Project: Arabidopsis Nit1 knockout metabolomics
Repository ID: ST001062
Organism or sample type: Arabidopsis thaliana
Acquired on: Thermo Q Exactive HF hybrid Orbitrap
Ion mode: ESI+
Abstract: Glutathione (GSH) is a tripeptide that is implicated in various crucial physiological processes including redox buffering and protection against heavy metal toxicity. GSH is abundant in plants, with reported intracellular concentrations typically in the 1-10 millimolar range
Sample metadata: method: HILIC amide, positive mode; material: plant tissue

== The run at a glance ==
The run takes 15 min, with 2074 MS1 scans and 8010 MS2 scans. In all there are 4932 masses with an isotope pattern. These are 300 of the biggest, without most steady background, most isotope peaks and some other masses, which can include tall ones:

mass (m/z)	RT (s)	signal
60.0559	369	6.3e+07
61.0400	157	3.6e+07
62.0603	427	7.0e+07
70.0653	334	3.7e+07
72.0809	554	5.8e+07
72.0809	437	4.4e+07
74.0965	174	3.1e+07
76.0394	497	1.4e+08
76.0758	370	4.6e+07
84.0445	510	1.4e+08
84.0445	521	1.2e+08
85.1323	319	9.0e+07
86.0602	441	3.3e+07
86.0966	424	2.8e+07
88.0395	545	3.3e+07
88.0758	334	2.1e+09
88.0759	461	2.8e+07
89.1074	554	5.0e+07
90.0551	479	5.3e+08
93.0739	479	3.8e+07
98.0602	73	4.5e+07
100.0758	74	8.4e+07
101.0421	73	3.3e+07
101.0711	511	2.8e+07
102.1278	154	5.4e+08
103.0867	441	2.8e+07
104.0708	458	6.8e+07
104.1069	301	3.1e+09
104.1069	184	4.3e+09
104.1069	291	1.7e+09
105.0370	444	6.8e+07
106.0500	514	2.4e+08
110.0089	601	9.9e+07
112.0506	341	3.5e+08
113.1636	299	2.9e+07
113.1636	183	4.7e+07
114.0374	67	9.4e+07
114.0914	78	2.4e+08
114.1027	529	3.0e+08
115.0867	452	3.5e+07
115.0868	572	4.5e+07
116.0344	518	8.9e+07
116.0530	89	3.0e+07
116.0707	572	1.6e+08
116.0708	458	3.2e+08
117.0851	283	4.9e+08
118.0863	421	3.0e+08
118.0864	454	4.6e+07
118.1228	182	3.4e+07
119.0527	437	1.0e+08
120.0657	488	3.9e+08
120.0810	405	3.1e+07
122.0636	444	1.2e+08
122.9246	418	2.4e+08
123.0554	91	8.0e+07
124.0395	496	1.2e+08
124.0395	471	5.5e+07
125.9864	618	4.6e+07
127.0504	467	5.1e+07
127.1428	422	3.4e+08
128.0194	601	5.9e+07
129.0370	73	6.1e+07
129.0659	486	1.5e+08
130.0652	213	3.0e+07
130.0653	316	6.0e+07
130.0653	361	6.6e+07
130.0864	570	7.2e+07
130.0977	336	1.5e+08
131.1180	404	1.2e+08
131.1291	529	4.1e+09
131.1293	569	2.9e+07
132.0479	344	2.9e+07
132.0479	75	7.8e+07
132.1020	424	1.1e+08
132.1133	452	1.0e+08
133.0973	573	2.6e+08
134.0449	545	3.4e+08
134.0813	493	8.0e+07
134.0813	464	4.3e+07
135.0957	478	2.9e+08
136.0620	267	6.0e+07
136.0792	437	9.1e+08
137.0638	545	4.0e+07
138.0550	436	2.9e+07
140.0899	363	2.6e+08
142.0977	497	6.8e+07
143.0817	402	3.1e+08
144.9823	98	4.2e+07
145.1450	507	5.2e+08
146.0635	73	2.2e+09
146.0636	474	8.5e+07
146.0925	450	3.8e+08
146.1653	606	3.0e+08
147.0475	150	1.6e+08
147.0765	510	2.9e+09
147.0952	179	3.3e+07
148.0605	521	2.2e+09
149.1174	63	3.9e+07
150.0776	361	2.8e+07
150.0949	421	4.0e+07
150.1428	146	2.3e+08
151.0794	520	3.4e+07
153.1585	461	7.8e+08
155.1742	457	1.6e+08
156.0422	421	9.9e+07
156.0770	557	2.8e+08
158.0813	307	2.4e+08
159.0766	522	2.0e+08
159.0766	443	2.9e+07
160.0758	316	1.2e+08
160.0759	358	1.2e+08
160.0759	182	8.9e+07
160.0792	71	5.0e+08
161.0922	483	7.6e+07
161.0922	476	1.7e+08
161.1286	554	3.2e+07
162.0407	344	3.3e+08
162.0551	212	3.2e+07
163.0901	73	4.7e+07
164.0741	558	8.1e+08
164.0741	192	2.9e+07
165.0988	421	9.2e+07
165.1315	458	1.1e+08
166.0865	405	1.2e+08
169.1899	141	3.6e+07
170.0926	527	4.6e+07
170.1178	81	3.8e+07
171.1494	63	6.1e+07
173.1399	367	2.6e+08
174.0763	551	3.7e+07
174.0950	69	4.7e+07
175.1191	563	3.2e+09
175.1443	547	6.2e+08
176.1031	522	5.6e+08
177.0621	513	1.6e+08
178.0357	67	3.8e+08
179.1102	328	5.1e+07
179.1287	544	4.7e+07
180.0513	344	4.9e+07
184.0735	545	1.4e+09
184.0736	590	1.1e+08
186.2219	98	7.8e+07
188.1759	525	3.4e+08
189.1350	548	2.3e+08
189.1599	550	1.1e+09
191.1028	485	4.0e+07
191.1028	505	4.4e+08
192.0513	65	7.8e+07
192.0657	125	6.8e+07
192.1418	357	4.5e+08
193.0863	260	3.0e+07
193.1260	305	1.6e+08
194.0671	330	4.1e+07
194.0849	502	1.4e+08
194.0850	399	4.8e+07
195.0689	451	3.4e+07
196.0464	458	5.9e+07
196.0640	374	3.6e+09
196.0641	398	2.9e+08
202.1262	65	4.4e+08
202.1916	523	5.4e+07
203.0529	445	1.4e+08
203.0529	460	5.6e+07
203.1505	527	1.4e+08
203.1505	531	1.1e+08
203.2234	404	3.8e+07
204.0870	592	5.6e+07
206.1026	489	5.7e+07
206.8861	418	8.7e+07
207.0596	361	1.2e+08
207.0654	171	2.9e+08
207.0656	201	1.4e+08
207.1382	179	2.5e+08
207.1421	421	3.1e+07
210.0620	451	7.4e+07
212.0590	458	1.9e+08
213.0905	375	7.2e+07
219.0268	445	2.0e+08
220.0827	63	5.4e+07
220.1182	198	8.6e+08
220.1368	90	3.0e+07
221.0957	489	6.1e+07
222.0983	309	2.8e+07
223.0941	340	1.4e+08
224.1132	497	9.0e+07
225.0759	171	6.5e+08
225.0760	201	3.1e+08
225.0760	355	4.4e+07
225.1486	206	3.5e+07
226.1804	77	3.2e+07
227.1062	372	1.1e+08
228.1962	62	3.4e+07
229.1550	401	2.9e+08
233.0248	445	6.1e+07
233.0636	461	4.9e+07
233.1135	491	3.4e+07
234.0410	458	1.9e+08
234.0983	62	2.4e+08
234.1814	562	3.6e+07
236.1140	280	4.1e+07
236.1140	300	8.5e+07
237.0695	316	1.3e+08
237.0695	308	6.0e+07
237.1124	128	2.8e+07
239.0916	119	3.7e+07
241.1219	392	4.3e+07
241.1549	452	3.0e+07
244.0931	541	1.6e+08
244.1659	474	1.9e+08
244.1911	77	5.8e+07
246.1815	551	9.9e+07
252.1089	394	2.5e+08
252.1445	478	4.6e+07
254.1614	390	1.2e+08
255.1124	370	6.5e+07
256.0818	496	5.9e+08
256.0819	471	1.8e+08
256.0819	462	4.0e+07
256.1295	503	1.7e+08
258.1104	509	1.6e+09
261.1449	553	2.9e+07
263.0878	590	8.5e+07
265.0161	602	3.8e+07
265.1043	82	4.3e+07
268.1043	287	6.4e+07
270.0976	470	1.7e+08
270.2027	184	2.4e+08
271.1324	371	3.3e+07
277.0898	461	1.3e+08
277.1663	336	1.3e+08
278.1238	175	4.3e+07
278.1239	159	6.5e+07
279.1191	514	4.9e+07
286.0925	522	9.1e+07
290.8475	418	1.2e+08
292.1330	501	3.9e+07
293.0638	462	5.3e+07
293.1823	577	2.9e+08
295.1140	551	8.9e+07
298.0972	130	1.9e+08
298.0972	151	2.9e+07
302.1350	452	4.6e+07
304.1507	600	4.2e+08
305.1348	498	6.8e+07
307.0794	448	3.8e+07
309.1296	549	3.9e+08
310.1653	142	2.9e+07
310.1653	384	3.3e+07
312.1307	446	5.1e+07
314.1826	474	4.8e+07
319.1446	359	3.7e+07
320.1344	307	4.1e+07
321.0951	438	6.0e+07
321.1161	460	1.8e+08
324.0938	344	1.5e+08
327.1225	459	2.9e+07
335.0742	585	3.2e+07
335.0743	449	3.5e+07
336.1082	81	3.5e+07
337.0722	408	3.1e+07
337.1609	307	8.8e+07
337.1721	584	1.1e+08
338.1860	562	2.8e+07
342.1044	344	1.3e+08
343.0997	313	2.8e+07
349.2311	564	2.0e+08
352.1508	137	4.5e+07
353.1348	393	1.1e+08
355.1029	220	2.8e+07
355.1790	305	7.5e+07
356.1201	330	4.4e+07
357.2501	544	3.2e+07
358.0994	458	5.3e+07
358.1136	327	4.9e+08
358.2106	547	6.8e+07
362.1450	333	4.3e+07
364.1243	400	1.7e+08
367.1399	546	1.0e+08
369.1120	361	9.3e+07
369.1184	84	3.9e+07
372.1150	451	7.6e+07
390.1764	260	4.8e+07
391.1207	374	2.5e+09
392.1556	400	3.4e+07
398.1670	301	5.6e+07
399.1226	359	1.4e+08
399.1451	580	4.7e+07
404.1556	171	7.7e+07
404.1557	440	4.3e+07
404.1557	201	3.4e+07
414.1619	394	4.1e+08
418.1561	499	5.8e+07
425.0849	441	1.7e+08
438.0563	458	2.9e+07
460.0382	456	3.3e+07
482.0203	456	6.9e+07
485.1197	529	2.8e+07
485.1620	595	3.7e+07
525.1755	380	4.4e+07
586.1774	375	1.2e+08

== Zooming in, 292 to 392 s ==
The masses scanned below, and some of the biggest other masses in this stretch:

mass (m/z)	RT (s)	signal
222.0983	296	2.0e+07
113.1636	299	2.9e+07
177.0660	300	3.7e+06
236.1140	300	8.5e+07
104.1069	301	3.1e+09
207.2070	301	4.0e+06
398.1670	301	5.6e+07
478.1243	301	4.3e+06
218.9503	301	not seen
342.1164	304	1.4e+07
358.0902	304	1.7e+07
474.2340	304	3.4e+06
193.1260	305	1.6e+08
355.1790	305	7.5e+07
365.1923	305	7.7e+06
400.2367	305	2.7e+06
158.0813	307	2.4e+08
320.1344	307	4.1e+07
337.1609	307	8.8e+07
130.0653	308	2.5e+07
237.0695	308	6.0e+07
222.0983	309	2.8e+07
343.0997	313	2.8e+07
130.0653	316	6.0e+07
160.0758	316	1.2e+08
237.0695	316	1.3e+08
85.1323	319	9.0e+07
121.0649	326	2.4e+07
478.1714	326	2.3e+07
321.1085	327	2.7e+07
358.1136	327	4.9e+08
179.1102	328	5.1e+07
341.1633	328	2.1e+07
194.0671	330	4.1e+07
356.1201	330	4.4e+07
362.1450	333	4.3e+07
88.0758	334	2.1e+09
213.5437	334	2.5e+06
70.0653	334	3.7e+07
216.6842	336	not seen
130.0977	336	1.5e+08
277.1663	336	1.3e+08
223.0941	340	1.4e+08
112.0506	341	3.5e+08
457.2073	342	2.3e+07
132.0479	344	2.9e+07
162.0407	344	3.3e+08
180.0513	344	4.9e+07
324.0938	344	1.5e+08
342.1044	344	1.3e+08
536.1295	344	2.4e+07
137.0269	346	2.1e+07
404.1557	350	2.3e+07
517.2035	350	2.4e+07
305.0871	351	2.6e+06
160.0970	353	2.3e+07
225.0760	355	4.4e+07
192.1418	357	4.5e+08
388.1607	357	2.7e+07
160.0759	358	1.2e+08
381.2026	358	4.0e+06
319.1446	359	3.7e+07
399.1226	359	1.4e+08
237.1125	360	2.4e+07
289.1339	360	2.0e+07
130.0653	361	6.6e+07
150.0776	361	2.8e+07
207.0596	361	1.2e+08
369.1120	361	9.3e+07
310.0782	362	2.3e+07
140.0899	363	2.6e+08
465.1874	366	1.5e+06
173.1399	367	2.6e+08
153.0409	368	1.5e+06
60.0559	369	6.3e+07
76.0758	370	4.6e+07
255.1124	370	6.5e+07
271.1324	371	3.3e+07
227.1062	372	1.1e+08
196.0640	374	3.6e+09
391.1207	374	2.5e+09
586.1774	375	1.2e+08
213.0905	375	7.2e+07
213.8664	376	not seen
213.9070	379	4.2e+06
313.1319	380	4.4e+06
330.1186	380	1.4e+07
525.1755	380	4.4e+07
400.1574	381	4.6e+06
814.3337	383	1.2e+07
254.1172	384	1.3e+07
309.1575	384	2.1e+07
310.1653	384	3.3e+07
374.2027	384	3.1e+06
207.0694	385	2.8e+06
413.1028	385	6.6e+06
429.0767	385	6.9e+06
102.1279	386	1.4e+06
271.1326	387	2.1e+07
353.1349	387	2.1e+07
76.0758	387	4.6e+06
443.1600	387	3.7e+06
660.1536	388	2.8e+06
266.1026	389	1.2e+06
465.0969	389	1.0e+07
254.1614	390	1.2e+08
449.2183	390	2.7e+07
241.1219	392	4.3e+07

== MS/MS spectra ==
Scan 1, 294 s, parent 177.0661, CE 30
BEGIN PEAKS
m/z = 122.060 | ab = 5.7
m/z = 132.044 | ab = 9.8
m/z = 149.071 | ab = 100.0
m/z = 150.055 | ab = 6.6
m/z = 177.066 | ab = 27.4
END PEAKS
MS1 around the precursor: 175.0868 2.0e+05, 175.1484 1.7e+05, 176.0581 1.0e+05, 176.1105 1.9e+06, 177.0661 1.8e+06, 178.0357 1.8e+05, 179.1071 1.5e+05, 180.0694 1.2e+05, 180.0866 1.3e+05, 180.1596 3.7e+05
Likely formula C9H8N2O2 ([M+H]+, ion C9H9N2O2+). Class: Indoles and derivatives.
Structure candidates for C9H8N2O2 [M+H]+, most likely first: N-(5-hydroxy-1H-indol-3-yl)formamide, O=CNc1c[nH]c2ccc(O)cc12 0.48; N-(4-hydroxy-1H-indol-3-yl)formamide, O=CNc1c[nH]c2cccc(O)c12 0.04; not listed 0.48
Peaks: m/z 177.066 C9H9N2O2+ (precursor); m/z 150.055 C8H8NO2+ (loss of HCN); m/z 149.071 C8H9N2O+ (loss of CO); m/z 132.044 C8H6NO+ (loss of CH3NO); m/z 122.060 C7H8NO+ (loss of C2HNO)

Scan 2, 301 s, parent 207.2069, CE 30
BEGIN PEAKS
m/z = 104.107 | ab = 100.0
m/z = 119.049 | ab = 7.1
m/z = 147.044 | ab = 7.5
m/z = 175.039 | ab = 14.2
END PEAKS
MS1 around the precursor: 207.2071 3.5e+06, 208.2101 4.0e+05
The ion is C10H27N2O2+.
Peaks: m/z 104.107 C5H14NO+ (loss of C5H13NO)

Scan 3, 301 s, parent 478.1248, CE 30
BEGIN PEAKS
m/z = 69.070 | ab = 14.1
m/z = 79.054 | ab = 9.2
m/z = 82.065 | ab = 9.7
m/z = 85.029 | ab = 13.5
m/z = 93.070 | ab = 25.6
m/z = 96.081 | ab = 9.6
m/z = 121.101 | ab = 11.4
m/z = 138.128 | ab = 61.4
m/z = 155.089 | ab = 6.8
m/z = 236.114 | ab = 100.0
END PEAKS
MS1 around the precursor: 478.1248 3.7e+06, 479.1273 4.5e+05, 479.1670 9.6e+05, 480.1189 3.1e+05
Tentatively (Methylsulfanyl)octyl glucosinolate, CSCCCCCCCCC(=NOS(=O)(=O)O)SC1OC(CO)C(O)C(O)C1O (C16H31NO9S3, [M+H]+). Class: Organooxygen compounds.
Structure candidates for C16H31NO9S3 [M+H]+, most likely first: (Methylsulfanyl)octyl glucosinolate, CSCCCCCCCCC(=NOS(=O)(=O)O)SC1OC(CO)C(O)C(O)C1O 0.53; not listed 0.47
Peaks: m/z 155.089 C9H15S+; m/z 138.128 C9H16N+; m/z 121.101 C9H13+; m/z 96.081 C6H10N+; m/z 93.070 C7H9+; m/z 85.029 C4H5O2+; m/z 82.065 C5H8N+; m/z 79.054 C6H7+; m/z 69.070 C5H9+

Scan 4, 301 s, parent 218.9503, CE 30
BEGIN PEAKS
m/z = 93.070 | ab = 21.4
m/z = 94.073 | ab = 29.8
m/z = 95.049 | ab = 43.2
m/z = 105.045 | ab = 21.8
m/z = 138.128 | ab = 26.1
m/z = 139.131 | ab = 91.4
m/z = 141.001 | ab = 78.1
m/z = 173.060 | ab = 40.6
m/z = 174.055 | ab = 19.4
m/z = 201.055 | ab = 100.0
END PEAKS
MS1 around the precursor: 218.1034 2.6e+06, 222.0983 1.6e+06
Formula: undetermined. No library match.

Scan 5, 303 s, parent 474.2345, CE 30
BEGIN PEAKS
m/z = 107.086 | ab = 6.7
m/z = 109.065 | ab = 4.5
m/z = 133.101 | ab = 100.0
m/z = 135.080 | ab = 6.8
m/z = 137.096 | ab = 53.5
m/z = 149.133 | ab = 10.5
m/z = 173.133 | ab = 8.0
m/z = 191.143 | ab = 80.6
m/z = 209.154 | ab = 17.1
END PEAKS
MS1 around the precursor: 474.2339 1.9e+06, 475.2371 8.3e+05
Likely formula C22H32O10 ([M+NH4]+, ion C22H36NO10+). Class: Fatty Acyls.
Structure candidates for C22H32O10 [M+NH4]+, most likely first: CC1=CC(=O)CC(C)(C)C1C=CC(C)OC1OC(COC(=O)CC(=O)O)C(O)C(O)C1O (in silico) 0.18; not listed 0.82
Peaks: m/z 209.154 C13H21O2+; m/z 191.143 C13H19O+; m/z 173.133 C13H17+; m/z 149.133 C11H17+; m/z 137.096 C9H13O+; m/z 135.080 C9H11O+; m/z 133.101 C10H13+; m/z 109.065 C7H9O+; m/z 107.086 C8H11+

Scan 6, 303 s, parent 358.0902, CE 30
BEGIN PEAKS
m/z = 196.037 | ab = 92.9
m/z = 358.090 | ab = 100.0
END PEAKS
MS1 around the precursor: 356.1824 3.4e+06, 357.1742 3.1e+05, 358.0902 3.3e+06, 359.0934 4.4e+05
Likely formula C13H21NO8 ([M+K]+, ion C13H21KNO8+). Class: Carboxylic acids and derivatives. This ion alone may not settle the call.
Peaks: m/z 358.090 C13H21KNO8+ (precursor); m/z 196.037 C7H11KNO3+ (loss of C6H10O5)

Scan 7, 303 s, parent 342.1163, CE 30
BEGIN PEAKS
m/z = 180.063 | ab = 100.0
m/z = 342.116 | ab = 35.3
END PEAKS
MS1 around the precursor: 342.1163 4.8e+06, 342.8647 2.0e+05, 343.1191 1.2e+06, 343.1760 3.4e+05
Elutes with scan 6, and the two masses fit one molecule, C13H21NO8, as [M+K]+ there and [M+Na]+ here. The ion is then C13H21NNaO8+.
Peaks: m/z 342.116 C13H21NNaO8+ (precursor); m/z 180.063 C7H11NNaO3+ (loss of C6H10O5)

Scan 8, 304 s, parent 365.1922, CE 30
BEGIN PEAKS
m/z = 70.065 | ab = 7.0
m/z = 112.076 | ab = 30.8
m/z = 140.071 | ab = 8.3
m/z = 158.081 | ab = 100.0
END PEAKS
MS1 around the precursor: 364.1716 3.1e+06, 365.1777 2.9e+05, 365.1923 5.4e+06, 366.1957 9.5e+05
Ion formula probably C15H29N2O8+. Class: Carboxylic acids and derivatives.
Peaks: m/z 158.081 C7H12NO3+; m/z 140.071 C7H10NO2+; m/z 112.076 C6H10NO+; m/z 70.065 C4H8N+

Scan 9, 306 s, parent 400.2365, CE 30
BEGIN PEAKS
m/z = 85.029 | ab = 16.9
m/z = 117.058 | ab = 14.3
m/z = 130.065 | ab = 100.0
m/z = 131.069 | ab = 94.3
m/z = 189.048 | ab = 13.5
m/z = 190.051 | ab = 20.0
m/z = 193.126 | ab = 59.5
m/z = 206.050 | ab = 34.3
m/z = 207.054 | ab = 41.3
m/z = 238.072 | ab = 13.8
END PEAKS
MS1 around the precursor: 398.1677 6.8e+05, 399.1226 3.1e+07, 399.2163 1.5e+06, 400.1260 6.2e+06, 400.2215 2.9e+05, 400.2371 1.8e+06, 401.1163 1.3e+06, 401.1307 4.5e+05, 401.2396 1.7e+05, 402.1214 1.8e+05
Low-mass fragments fit 130.065 C9H8N+, 85.029 C4H5O2+. Commonly read as 130.065 (indole methylene), though other structures fit. Formula: undetermined. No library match. The spectrum may be mixed.

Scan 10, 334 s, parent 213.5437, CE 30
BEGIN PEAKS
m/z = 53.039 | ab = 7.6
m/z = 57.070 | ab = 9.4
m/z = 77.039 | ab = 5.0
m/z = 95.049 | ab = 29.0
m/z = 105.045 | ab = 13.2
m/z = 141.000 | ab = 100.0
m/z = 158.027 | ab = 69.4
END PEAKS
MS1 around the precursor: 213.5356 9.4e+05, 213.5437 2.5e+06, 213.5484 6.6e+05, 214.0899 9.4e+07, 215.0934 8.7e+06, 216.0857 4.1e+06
Formula: undetermined. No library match.

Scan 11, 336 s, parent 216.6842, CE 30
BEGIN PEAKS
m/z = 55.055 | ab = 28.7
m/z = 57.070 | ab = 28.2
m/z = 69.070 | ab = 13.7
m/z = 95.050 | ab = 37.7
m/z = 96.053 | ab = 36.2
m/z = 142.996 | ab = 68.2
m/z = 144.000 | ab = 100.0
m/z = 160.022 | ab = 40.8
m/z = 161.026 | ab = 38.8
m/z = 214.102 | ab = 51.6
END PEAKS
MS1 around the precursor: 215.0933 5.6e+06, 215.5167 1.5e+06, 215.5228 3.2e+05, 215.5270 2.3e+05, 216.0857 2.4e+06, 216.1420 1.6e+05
Formula: undetermined. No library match.

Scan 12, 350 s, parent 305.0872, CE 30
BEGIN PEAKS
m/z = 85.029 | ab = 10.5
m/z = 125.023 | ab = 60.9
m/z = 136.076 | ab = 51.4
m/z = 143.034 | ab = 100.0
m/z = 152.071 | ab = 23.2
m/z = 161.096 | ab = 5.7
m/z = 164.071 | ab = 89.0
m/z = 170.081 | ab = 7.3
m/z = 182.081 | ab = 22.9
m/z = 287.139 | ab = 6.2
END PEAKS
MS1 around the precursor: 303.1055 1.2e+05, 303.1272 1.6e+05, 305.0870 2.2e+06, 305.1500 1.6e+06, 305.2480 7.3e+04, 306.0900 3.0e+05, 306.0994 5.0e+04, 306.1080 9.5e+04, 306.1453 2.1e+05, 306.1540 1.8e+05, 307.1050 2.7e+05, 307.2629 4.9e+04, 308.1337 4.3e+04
Neutral losses: C6H10O5 to 143.034, C6H12O6 to 125.023. Low-mass fragments fit 170.081 C8H12NO3+, 152.071 C8H10NO2+, 143.034 C6H7O4+, 136.076 C8H10NO+, 125.023 C6H5O3+, 85.029 C4H5O2+. Commonly read as 136.076 (tyrosine immonium), though other structures fit. Formula: undetermined. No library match.

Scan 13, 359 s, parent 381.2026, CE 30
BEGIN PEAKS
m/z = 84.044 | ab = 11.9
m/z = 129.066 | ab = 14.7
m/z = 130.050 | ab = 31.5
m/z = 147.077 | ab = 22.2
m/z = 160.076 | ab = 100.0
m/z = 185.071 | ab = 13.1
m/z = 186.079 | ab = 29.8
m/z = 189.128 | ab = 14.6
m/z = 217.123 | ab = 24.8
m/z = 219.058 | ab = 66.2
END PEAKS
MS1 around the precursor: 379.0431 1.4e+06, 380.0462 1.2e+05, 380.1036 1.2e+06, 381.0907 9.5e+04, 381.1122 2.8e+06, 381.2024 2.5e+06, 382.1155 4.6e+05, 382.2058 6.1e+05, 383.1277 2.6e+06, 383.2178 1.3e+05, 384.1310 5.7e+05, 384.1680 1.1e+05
Likely formula C19H28N2O6 ([M+H]+, ion C19H29N2O6+). Class: Carboxylic acids and derivatives. The spectrum may be mixed.
Peaks: m/z 217.123 C14H17O2+ (loss of C5H12N2O4); m/z 189.128 C13H17O+ (loss of C6H12N2O5); m/z 186.079 C11H10N2O+•; m/z 185.071 C11H9N2O+; m/z 160.076 C10H10NO+; m/z 147.077 C5H11N2O3+; m/z 130.050 C5H8NO3+; m/z 129.066 C5H9N2O2+; m/z 84.044 C4H6NO+

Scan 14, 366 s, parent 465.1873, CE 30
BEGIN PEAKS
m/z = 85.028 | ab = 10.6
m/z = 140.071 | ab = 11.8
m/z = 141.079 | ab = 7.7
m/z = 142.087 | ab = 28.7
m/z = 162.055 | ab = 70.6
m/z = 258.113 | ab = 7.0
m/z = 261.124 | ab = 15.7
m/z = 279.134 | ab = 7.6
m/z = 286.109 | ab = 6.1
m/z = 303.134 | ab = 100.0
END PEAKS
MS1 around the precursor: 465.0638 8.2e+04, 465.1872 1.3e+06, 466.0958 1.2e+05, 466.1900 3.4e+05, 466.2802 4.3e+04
Neutral losses: C6H10O5 to 303.134. Tentative formulas, best first: C22H29N2O9+, score 0.69. If right, neutral C22H28N2O9, [M+H]+. Under C22H29N2O9+: fragments: 303.134 C16H19N2O4+, 279.134 C14H19N2O4+, 261.124 C14H17N2O3+, 258.113 C15H16NO3+, 162.055 C9H8NO2+, 142.087 C7H12NO2+, 140.071 C7H10NO2+, 85.028 C4H5O2+. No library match.

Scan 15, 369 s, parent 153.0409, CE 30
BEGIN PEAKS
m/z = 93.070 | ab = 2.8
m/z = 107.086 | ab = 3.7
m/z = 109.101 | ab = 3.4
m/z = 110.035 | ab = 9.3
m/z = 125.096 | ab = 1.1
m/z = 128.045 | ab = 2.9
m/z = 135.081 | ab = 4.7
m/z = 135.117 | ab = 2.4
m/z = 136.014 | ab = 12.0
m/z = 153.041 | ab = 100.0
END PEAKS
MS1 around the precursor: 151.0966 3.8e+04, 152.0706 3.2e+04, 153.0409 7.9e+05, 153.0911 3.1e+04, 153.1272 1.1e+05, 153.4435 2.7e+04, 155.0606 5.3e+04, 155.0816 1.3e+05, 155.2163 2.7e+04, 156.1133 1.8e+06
Likely formula C5H4N4O2 ([M+H]+, ion C5H5N4O2+).
Structure candidates for C5H4N4O2 [M+H]+, most likely first: Oxypurinol, O=c1nc2[nH][nH]cc-2c(=O)[nH]1 0.39; 7,9-dihydro-3H-purine-2,8-dione, O=c1ncc2[nH]c(=O)[nH]c2[nH]1 0.03; not listed 0.58
Peaks: m/z 153.041 C5H5N4O2+ (precursor); m/z 110.035 C4H4N3O+ (loss of HNCO)

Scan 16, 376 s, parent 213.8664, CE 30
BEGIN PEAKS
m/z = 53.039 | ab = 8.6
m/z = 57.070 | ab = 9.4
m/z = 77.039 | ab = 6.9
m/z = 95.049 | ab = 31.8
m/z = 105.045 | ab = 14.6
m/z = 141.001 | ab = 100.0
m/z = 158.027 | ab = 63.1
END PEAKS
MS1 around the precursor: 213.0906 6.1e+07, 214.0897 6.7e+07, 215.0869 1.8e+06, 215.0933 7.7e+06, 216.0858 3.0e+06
Formula: undetermined. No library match.

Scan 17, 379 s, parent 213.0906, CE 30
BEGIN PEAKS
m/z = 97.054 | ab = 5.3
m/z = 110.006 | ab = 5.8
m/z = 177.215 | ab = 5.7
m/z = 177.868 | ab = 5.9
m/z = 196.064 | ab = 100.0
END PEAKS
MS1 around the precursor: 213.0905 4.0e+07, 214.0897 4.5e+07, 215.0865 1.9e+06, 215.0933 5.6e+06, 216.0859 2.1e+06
The ion is C6H17N2O4S+.
Peaks: m/z 196.064 C6H14NO4S+ (loss of NH3); m/z 110.006 C5H4NS+

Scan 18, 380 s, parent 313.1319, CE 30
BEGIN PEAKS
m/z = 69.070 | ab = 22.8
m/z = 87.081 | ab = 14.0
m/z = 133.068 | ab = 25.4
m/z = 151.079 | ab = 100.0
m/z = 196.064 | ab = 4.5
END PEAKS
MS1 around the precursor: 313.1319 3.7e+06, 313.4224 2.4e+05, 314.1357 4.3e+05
Likely formula C12H24O7S ([M+H]+, ion C12H25O7S+).
Structure candidates for C12H24O7S [M+H]+, most likely first: C[S+]([O-])CCCCCOC1OC(CO)C(O)C(O)C1O (in silico) 0.14; not listed 0.86
Peaks: m/z 151.079 C6H15O2S+ (loss of C6H10O5); m/z 133.068 C6H13OS+ (loss of C6H12O6); m/z 87.081 C5H11O+; m/z 69.070 C5H9+

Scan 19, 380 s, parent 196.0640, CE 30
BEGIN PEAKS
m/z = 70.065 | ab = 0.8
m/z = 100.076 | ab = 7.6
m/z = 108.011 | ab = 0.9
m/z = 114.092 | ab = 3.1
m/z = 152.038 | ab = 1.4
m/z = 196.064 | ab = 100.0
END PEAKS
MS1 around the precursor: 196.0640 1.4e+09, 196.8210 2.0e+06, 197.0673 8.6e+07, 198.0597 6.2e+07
Appears at about the same time as scan 17, and together they fit one molecule, C6H13NO4S, as [M+NH4]+ there and [M+H]+ here. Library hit: MES; C6H13NO4S; [M+H]+; O=S(=O)(O)CCN1CCOCC1. Belongs to Oxazinanes.
Peaks: m/z 196.064 C6H14NO4S+ (precursor); m/z 152.038 C4H10NO3S+ (loss of C2H4O); m/z 114.092 C6H12NO+ from *CCN1CCOCC1; m/z 108.011 C2H6NO2S+ (loss of C4H8O2); m/z 100.076 C5H10NO+ methylene-morpholinium; m/z 70.065 C4H8N+ (loss of C2H6O4S)

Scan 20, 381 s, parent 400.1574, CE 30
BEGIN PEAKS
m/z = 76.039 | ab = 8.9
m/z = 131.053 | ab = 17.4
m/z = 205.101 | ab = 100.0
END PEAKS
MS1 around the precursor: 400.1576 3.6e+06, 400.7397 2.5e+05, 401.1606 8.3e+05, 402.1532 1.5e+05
Low-mass fragments fit 76.039 C2H6NO2+. Tentative formulas, best first: C22H26NO4S+, score 0.28. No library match.

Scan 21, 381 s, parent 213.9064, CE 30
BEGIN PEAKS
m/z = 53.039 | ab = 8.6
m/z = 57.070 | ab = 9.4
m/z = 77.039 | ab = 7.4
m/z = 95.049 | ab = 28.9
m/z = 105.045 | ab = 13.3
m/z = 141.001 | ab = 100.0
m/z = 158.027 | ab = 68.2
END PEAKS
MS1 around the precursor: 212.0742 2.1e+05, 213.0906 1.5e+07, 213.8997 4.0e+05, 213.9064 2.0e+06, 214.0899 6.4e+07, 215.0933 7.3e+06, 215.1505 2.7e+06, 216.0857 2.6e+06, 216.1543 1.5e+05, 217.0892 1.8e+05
Formula: undetermined. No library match. The spectrum may be mixed.

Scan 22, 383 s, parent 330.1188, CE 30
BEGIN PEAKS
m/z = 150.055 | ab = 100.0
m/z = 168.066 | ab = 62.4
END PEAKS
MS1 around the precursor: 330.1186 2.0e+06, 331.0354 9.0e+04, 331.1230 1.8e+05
Likely formula C14H19NO8 ([M+H]+, ion C14H20NO8+).
Peaks: m/z 168.066 C8H10NO3+ (loss of C6H10O5); m/z 150.055 C8H8NO2+ (loss of C6H12O6)

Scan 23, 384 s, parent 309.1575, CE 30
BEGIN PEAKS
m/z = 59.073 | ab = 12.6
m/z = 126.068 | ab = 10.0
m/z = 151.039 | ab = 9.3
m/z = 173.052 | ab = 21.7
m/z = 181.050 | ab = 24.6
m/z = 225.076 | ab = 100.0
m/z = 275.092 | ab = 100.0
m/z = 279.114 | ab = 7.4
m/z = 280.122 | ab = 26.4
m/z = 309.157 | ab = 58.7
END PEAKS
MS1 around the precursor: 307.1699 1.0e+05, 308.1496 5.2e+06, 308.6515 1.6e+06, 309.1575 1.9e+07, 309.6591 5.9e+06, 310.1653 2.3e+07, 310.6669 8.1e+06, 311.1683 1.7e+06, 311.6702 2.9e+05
Likely multiply charged ion. This ion alone may not settle the call.

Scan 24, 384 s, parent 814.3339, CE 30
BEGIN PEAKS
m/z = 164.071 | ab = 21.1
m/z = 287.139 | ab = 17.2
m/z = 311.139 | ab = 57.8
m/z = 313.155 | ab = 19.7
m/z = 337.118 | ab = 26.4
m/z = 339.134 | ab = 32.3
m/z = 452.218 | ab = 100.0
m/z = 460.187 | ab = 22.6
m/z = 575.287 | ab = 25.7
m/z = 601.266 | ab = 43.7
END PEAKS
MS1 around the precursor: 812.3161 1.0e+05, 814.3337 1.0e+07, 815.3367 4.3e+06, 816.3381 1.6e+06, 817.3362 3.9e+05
Formula: undetermined. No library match.

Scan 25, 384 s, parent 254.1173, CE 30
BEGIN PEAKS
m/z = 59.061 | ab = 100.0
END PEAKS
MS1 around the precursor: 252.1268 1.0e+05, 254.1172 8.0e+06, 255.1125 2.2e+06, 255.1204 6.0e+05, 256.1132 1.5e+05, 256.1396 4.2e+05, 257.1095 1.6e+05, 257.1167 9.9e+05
Ion formula probably C8H20N3O4S+. This scan alone may not settle the call.
Peaks: m/z 59.061 C2H7N2+ (loss of C6H13NO4S)

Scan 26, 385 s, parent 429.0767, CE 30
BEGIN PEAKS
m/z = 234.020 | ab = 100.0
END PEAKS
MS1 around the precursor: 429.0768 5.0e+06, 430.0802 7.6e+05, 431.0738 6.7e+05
Ion formula probably C12H26KN2O8S2+. This ion alone may not settle the call.
Peaks: m/z 234.020 C6H13KNO4S+ (loss of C6H13NO4S)

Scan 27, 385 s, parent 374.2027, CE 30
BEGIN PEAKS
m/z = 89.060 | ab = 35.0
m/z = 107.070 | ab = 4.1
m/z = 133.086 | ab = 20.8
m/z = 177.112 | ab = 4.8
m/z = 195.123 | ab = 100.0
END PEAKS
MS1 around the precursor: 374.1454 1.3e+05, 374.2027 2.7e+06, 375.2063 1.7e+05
[M+NH4]+ of C14H28O10; a weak lead is OCCOCCOCCOCCOC1OC(CO)C(O)C(O)C1O or something close to it. Class: Organooxygen compounds.
Peaks: m/z 195.123 C8H19O5+ (loss of C6H13NO5); m/z 177.112 C8H17O4+ (loss of C6H15NO6); m/z 133.086 C6H13O3+; m/z 107.070 C4H11O3+; m/z 89.060 C4H9O2+

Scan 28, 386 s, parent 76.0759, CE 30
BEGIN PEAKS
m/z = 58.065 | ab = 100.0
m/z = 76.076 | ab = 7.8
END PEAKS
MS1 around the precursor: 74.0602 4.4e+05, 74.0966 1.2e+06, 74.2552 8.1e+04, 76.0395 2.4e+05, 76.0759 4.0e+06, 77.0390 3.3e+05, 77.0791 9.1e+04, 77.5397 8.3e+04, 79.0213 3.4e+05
[M+H]+ of C3H9NO, probably 1-Amino-2-propanol, CC(O)CN. Class: Organonitrogen compounds.
Structure candidates for C3H9NO [M+H]+, most likely first: 1-Amino-2-propanol, CC(O)CN 0.73; 3-Amino-1-propanol, NCCCO 0.08; Alaninol, CC(N)CO 0.06; not listed 0.13
Peaks: m/z 76.076 C3H10NO+ (precursor); m/z 58.065 C3H8N+ (loss of H2O)

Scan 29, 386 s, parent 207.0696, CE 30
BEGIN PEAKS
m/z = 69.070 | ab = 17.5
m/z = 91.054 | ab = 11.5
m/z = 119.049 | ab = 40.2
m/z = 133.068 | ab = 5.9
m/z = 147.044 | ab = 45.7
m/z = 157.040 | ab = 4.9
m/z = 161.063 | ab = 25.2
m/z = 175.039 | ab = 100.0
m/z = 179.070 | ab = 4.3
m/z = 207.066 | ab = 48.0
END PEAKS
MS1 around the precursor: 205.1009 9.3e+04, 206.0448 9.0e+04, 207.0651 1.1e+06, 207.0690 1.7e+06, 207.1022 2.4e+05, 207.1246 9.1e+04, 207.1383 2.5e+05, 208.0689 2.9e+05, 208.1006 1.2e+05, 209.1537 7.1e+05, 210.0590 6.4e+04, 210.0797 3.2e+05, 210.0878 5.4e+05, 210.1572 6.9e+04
Neutral losses: CH2O2 to 161.063. Low-mass fragments fit 91.054 C7H7+, 69.070 C5H9+. Formula: undetermined. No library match.

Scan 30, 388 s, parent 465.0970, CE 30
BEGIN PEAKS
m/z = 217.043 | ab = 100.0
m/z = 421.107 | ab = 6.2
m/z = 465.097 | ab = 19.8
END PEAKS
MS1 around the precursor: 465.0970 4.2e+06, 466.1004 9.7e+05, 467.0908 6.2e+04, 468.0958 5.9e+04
[M+H]+ of C20H20N2O9S; a weak lead is Hydroxycamalexin-#1 O-Malonylhexoside, O=C(O)CC(=O)OCC1OC(Oc2ccc3[nH]cc(-c4nccs4)c3c2)C(O)C(O)C1O or something close to it. Class: Indoles and derivatives.
Peaks: m/z 465.097 C20H21N2O9S+ (precursor); m/z 421.107 C19H21N2O7S+ (loss of CO2); m/z 217.043 C11H9N2OS+

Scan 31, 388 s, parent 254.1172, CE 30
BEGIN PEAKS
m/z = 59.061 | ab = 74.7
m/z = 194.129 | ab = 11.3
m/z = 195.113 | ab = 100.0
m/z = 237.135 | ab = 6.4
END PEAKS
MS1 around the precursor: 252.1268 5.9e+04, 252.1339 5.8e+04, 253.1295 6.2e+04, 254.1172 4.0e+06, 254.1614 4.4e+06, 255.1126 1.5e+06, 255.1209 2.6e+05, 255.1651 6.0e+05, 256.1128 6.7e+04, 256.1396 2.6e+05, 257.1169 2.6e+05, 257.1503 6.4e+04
Ion formula probably C8H20N3O4S+. This scan alone may not settle the call. The spectrum may be mixed.

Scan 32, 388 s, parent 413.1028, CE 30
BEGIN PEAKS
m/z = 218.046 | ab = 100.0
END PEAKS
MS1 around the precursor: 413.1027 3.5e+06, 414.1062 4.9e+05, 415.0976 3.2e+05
[2M+Na]+ of C6H13NO4S; a weak lead is MES, O=S(=O)(O)CCN1CCOCC1 or something close to it. This ion alone may not settle the call.

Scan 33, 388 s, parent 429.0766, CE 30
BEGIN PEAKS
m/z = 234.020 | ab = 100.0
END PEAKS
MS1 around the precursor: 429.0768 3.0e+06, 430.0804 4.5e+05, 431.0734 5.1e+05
Elutes with scan 32, and the two masses fit one molecule, C6H13NO4S, as [2M+Na]+ there and [2M+K]+ here. The ion is then C12H26KN2O8S2+.
Peaks: m/z 234.020 C6H13KNO4S+ (loss of C6H13NO4S)

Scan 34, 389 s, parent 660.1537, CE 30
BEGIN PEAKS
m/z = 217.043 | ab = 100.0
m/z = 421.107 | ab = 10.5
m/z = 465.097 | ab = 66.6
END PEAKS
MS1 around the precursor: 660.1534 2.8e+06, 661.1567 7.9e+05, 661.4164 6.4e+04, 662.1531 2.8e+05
Tentative formulas, best first: C23H35NO19P+, score 0.10. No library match.

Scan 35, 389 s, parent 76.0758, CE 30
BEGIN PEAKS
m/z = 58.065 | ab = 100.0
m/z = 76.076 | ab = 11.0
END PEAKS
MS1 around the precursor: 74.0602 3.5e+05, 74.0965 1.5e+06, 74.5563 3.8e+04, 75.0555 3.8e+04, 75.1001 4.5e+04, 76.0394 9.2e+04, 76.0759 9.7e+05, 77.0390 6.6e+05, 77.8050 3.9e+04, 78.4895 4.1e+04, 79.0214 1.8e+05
[M+H]+ of C3H9NO, probably 1-Amino-2-propanol, CC(O)CN. Class: Organonitrogen compounds.
Structure candidates for C3H9NO [M+H]+, most likely first: 1-Amino-2-propanol, CC(O)CN 0.73; 3-Amino-1-propanol, NCCCO 0.08; Alaninol, CC(N)CO 0.06; not listed 0.13
Peaks: m/z 76.076 C3H10NO+ (precursor); m/z 58.065 C3H8N+ (loss of H2O)

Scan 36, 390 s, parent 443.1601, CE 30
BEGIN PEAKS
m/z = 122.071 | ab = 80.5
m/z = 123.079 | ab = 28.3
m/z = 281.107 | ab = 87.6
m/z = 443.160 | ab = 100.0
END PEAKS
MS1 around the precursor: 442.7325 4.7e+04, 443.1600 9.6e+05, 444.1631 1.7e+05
Ion formula probably C18H27N4O7S+.
Structure candidates for C18H26N4O7S [M+H]+, most likely first: Cc1ncc(Cn2c(C)c(CCOC3OC(CO)C(O)C(O)C3O)sc2=O)c(N)n1 (in silico) 0.17; not listed 0.83
Peaks: m/z 443.160 C18H27N4O7S+ (precursor); m/z 281.107 C12H17N4O2S+ (loss of C6H10O5); m/z 123.079 C6H9N3+•; m/z 122.071 C6H8N3+

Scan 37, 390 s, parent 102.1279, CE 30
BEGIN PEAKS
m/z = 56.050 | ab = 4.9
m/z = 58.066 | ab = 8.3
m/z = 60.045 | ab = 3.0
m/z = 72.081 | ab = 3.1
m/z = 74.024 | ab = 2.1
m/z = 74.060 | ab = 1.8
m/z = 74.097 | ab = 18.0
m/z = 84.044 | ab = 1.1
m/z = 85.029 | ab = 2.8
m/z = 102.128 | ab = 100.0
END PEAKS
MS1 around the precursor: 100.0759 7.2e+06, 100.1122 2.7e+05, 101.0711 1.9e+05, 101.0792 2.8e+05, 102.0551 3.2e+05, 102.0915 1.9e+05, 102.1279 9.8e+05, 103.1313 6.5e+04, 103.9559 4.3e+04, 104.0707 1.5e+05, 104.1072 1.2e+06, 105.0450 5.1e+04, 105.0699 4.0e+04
Tentatively Triethylamine, CCN(CC)CC (C6H15N, [M+H]+). Class: Organonitrogen compounds.
Structure candidates for C6H15N [M+H]+, most likely first: Triethylamine, CCN(CC)CC 0.52; not listed 0.48
Peaks: m/z 102.128 C6H16N+ (precursor); m/z 74.097 C4H12N+ (loss of C2H4); m/z 72.081 C4H10N+ (loss of C2H6); m/z 58.066 C3H8N+ (loss of C3H8)

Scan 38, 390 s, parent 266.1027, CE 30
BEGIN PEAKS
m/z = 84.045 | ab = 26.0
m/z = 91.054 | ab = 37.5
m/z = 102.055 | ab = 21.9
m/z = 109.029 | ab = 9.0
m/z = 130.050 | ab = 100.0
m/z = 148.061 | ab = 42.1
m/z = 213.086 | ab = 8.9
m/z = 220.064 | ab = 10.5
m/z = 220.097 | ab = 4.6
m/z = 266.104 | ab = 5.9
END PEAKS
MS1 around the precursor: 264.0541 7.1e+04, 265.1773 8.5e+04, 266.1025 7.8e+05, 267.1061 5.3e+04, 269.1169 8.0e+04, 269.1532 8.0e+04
Putatively N-Phenylacetylglutamic acid (C13H15NO5, [M+H]+): O=C(O)CCC(NC(=O)Cc1ccccc1)C(=O)O. Class: Organic acids and derivatives / Carboxylic acids and derivatives.
Peaks: m/z 266.104 C13H16NO5+ (precursor); m/z 220.097 C12H14NO3+ (loss of CH2O2); m/z 148.061 C5H10NO4+ from *NC(CCC(=O)O)C(=O)O; m/z 130.050 C5H8NO3+ (loss of C8H8O2); m/z 102.055 C4H8NO2+ (loss of C9H8O3); m/z 91.054 C7H7+ benzyl/tropylium; m/z 84.045 C4H6NO+ (loss of C9H10O4)

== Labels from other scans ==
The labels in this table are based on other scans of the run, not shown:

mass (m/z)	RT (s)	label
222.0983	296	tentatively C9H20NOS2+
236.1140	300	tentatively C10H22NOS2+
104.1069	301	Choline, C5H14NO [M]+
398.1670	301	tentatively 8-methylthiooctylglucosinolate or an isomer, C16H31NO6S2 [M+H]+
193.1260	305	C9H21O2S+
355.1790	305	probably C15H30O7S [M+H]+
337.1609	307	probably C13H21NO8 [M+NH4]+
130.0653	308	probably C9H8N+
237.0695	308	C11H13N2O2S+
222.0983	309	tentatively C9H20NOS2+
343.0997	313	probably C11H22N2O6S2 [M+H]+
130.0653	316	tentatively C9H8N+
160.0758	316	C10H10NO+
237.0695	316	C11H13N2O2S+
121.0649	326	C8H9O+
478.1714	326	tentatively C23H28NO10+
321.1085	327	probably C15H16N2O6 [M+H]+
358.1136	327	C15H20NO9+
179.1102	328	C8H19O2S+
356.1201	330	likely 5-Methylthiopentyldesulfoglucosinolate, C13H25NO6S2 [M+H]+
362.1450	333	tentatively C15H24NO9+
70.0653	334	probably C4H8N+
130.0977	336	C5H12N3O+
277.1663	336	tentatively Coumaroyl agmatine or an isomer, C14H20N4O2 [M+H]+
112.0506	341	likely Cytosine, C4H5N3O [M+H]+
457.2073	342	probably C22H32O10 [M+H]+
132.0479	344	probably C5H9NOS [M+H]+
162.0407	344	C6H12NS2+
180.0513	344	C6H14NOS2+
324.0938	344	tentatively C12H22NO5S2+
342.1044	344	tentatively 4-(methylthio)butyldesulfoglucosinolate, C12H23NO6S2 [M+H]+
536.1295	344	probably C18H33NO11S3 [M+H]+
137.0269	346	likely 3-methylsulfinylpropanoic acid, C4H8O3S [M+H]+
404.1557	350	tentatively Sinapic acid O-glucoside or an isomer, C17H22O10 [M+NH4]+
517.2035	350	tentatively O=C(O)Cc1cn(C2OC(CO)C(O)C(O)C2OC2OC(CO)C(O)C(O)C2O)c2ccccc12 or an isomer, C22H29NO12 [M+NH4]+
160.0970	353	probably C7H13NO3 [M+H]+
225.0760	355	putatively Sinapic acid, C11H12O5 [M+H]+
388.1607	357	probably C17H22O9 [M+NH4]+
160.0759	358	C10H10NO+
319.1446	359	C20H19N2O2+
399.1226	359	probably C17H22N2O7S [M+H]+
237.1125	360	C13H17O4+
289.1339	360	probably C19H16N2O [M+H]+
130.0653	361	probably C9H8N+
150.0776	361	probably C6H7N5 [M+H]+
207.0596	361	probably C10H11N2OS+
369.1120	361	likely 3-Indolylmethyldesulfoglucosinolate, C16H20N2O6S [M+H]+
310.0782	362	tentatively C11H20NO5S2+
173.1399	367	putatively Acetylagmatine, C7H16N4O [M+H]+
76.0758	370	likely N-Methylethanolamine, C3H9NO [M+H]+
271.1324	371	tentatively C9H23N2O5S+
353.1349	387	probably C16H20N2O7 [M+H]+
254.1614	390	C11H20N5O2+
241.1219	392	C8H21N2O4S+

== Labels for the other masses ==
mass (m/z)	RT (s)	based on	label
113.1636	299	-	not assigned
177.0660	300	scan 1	probably C9H8N2O2 [M+H]+
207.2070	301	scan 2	C10H27N2O2+
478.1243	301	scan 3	tentatively (Methylsulfanyl)octyl glucosinolate, C16H31NO9S3 [M+H]+
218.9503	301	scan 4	not assigned
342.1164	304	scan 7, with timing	probably [M+Na]+ of the molecule that gives 358.0902 (C13H21NO8)
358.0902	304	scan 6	probably C13H21NO8 [M+K]+
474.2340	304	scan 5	probably C22H32O10 [M+NH4]+
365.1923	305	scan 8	tentatively C15H29N2O8+
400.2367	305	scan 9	not assigned
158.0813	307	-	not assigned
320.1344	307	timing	probably [M+H]+ of the molecule that gives 337.1609 (C13H21NO8)
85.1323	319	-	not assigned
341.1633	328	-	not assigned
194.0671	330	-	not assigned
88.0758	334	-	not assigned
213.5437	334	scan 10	not assigned
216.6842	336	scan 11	not assigned
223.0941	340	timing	probably [2M+H]+ of the molecule that gives 112.0506 (likely Cytosine)
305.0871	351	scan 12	not assigned
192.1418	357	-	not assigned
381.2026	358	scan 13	probably C19H28N2O6 [M+H]+ (the spectrum may be mixed)
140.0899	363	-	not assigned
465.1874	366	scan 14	not assigned
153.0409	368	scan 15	probably C5H4N4O2 [M+H]+
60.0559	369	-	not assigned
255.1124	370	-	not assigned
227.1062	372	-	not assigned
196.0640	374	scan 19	putatively MES, C6H13NO4S [M+H]+, usually a lab contaminant
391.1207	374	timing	probably [2M+H]+ of the molecule that gives 196.0640 (putatively MES), usually a lab contaminant
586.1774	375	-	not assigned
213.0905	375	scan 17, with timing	probably [M+NH4]+ of the molecule that gives 196.0640 (putatively MES), usually a lab contaminant
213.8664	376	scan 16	not assigned
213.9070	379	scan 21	not assigned
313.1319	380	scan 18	probably C12H24O7S [M+H]+
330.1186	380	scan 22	probably C14H19NO8 [M+H]+
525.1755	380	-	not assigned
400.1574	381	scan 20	not assigned
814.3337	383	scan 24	not assigned
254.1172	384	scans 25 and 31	tentatively C8H20N3O4S+
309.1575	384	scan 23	probably a multiply charged ion
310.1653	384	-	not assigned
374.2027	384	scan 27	tentatively OCCOCCOCCOCCOC1OC(CO)C(O)C(O)C1O or an isomer, C14H28O10 [M+NH4]+, usually a lab contaminant
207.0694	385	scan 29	not assigned
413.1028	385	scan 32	tentatively MES or an isomer, C6H13NO4S [2M+Na]+, usually a lab contaminant
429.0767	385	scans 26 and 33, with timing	probably [2M+K]+ of the molecule that gives 413.1028 (tentatively MES or an isomer), usually a lab contaminant
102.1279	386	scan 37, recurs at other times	tentatively Triethylamine, C6H15N [M+H]+, usually a lab contaminant (perhaps background, or a peak's tail)
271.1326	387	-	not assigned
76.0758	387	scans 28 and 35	likely 1-Amino-2-propanol, C3H9NO [M+H]+
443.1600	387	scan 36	tentatively C18H27N4O7S+
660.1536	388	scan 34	not assigned
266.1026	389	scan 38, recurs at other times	putatively N-Phenylacetylglutamic acid, C13H15NO5 [M+H]+ (perhaps background, or a peak's tail)
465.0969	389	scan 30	tentatively Hydroxycamalexin-#1 O-Malonylhexoside or an isomer, C20H20N2O9S [M+H]+
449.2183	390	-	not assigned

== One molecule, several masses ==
- At 304 s, 2 masses probably come from one molecule, C13H21NO8: 358.0902 [M+K]+ and 342.1164 [M+Na]+.
- At 307 s, 2 masses probably come from one molecule, C13H21NO8: 337.1609 [M+NH4]+ and 320.1344 [M+H]+.
- At 341 s, 2 masses probably come from one molecule, likely Cytosine (C4H5N3O): 112.0506 [M+H]+ and 223.0941 [2M+H]+.
- At 374 s, 3 masses probably come from one molecule, putatively MES (C6H13NO4S), usually a lab contaminant: 196.0640 [M+H]+, 213.0905 [M+NH4]+ and 391.1207 [2M+H]+.
- At 385 s, 2 masses probably come from one molecule, tentatively MES or an isomer (C6H13NO4S), usually a lab contaminant: 413.1028 [2M+Na]+ and 429.0767 [2M+K]+.